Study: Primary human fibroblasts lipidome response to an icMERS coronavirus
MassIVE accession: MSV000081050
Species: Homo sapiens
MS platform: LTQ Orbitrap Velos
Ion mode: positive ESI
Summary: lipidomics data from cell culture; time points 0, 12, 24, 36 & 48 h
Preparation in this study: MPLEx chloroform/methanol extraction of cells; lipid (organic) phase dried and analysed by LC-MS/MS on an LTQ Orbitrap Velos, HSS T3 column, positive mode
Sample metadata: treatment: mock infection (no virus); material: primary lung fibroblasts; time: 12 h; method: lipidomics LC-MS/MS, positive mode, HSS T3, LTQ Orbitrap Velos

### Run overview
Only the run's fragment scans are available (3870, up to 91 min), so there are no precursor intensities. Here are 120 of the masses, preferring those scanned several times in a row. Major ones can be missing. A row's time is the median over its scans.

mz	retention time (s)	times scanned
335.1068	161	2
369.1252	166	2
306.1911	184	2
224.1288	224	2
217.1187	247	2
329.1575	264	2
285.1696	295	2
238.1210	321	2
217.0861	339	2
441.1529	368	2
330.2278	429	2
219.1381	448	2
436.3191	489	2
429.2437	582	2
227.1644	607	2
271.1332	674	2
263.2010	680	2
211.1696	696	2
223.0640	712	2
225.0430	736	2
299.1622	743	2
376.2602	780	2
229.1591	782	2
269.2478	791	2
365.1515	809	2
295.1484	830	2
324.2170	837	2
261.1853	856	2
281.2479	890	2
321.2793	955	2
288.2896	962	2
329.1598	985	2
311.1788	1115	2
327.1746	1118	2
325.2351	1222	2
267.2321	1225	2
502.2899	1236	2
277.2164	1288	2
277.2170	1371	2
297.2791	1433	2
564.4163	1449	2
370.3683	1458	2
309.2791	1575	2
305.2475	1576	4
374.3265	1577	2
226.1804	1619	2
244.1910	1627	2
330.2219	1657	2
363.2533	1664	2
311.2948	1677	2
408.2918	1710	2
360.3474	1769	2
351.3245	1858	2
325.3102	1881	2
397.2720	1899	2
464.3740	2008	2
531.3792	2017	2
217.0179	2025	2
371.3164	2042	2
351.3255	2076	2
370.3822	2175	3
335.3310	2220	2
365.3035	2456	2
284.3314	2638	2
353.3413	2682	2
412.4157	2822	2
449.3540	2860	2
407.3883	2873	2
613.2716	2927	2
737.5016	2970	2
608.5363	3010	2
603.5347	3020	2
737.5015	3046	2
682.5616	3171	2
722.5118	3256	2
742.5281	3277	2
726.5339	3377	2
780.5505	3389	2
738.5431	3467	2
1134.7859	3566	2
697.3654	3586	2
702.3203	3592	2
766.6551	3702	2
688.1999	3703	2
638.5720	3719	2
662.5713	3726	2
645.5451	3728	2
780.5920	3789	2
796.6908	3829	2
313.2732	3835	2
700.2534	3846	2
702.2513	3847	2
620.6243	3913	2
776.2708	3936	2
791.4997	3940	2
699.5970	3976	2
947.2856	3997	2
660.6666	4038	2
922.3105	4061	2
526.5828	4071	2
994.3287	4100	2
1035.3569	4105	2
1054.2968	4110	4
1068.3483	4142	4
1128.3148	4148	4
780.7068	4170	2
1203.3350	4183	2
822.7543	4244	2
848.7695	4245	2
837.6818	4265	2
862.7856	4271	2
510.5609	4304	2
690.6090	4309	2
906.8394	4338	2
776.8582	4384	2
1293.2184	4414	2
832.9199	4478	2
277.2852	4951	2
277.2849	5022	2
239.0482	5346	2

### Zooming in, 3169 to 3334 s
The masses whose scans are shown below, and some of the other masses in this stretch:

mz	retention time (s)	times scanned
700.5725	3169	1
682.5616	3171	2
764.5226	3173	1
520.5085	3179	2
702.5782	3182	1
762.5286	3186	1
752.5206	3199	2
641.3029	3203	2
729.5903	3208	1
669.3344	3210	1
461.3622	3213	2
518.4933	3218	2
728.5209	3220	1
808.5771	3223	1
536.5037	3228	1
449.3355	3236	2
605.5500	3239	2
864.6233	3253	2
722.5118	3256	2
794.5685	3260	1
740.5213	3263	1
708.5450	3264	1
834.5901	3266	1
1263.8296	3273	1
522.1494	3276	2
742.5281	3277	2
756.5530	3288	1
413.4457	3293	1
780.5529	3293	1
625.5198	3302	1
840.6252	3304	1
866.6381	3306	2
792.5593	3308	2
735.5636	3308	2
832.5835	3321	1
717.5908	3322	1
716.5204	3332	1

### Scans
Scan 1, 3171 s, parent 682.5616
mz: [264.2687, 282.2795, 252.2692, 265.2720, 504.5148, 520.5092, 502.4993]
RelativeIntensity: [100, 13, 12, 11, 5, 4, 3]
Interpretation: Ion C40H76NO7+, likely [M+H-H2O]+ of C40H77NO8; structure open.

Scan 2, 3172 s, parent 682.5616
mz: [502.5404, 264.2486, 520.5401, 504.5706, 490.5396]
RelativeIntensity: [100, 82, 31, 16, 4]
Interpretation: Likely inorganic or metal-containing ion.

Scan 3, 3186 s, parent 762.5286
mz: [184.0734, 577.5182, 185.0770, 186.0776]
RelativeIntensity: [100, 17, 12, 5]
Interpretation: Ion C40H77NO10P+, likely [M+H]+ of C40H76NO10P; structure open. Likely class: Glycerophospholipids.

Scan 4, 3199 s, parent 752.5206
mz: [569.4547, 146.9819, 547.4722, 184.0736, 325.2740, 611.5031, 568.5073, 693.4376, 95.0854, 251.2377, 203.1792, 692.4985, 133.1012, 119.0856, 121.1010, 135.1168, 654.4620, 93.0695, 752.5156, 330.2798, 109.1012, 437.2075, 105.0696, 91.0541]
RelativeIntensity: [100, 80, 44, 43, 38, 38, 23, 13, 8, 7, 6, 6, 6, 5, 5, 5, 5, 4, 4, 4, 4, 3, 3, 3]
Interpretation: Precursor loses C2H8NO4P to 611.5031. Best ion formula, uncertain: C40H76NNaO8P+.

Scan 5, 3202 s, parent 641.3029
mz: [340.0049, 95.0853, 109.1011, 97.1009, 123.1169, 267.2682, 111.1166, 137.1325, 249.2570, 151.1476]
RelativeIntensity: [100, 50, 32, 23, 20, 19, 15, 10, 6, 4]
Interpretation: Fragments with one fitting formula: 123.1169 C9H15+, 111.1166 C8H15+, 109.1011 C8H13+, 97.1009 C7H13+, 95.0853 C7H11+.

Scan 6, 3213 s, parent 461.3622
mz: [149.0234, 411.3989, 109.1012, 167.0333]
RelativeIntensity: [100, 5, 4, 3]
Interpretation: Ion C29H49O4+, likely [M+H]+ of C29H48O4; structure open. Likely class: Benzene and substituted derivatives.
Chance of each structure for C29H48O4 [M+H]+:
  1-O-decyl 2-O-undecyl benzene-1,2-dicarboxylate, CCCCCCCCCCCOC(=O)c1ccccc1C(=O)OCCCCCCCCCC 0.25
  CCCCCCCCCCCCCCOC(=O)c1ccccc1C(=O)OC(C(C)C)C(C)C 0.04
  2-O-heptan-2-yl 1-O-tetradecyl benzene-1,2-dicarboxylate, CCCCCCCCCCCCCCOC(=O)c1ccccc1C(=O)OC(C)CCCCC 0.03
  1-O-decyl 2-O-(9-methyldecyl) benzene-1,2-dicarboxylate, CCCCCCCCCCOC(=O)c1ccccc1C(=O)OCCCCCCCCC(C)C 0.03
  something else 0.65

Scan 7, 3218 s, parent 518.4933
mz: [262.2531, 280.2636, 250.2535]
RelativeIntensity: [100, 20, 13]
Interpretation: Ion formula C34H64NO2+; adduct and structure open. Likely class: Sphingolipids.

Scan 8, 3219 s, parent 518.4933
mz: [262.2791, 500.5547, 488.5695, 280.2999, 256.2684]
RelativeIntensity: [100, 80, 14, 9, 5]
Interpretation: Ion formula C34H64NO2+; adduct and structure open. A better scan would help confirm this. Much of the strong signal is not assigned to this ion.

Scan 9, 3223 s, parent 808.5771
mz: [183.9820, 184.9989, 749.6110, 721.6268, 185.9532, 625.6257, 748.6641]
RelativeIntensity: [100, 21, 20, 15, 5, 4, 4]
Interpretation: Best ion formula, uncertain: C46H81NO8P+. The selected precursor is its M+2 isotope peak.

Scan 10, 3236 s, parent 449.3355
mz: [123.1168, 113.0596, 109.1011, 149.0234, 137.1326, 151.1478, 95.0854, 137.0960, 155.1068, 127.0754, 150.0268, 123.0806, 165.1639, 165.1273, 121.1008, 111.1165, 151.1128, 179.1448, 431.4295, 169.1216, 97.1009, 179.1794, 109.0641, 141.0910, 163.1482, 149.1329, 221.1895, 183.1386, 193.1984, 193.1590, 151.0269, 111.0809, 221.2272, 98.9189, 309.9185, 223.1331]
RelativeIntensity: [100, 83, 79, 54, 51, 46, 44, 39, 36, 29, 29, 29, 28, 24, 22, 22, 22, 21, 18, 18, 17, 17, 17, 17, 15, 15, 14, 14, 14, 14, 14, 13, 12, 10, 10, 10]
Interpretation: Fragments with one fitting formula: 151.1478 C11H19+, 137.1326 C10H17+, 123.1168 C9H15+, 109.1011 C8H13+, 95.0854 C7H11+. Formula candidates: C26H45N2O4+ 0.21.

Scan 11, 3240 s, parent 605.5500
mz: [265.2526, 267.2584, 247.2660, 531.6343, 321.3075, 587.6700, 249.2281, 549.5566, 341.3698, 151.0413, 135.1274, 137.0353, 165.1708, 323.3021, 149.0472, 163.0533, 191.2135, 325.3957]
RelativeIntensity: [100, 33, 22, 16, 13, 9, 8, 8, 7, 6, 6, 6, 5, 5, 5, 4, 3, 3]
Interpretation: Best ion formula, uncertain: C39H73O4+.

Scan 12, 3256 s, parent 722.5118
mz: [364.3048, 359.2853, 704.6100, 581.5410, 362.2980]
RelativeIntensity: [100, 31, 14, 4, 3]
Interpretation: Ion formula C41H73NO7P+; adduct and structure open. A better scan would help confirm this.

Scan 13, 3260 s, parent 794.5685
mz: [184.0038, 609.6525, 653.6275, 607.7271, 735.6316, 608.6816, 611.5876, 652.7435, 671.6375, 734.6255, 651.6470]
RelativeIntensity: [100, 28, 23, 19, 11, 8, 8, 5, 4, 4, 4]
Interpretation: Best ion formula, uncertain: C45H81NO8P+.

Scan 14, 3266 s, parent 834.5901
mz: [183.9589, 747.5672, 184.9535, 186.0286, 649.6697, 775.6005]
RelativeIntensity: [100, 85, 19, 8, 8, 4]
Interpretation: Best ion formula, uncertain: C48H83NO8P+. The selected precursor is its M+2 isotope peak.

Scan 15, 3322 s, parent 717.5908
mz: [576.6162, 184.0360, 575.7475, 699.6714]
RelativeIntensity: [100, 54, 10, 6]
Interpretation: Best ion formula, uncertain: C40H82N2O6P+.

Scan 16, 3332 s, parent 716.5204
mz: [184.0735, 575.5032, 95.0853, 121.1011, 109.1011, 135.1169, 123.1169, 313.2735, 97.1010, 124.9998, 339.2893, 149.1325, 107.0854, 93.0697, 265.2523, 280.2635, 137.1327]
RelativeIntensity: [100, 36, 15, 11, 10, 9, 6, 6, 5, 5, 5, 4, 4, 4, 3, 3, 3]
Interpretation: Ion formula C39H75NO8P+; adduct and structure open. Likely class: Glycerophospholipids.

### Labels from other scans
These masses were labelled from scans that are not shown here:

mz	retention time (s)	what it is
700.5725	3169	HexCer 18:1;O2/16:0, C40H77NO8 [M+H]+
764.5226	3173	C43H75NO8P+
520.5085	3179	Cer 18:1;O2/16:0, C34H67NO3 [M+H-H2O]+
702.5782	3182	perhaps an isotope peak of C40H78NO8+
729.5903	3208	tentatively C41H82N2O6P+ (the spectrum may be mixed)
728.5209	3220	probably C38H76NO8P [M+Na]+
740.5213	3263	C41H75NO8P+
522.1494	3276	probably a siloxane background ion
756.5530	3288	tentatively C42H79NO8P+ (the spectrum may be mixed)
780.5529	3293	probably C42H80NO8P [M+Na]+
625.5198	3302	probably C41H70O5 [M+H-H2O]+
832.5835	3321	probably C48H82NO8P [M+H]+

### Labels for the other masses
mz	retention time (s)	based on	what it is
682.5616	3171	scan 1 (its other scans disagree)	probably C40H77NO8 [M+H-H2O]+
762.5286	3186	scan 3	probably C40H76NO10P [M+H]+
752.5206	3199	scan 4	tentatively C40H76NNaO8P+
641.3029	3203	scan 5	unknown
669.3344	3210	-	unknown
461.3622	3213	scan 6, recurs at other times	probably C29H48O4 [M+H]+ (perhaps background, or a peak's tail)
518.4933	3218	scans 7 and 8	C34H64NO2+
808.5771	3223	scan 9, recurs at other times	perhaps an isotope peak of C46H81NO8P+ (perhaps background, or a peak's tail)
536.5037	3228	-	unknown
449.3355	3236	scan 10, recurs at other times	unknown (perhaps background, or a peak's tail)
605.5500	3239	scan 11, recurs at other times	tentatively C39H73O4+ (perhaps background, or a peak's tail)
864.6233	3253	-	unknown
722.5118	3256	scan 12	probably C41H73NO7P+
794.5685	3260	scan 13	tentatively C45H81NO8P+
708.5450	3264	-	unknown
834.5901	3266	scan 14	perhaps an isotope peak of C48H83NO8P+
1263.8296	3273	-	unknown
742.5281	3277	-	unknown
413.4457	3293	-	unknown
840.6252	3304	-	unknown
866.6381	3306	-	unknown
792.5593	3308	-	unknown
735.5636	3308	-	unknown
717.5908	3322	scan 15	tentatively C40H82N2O6P+
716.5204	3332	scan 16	C39H75NO8P+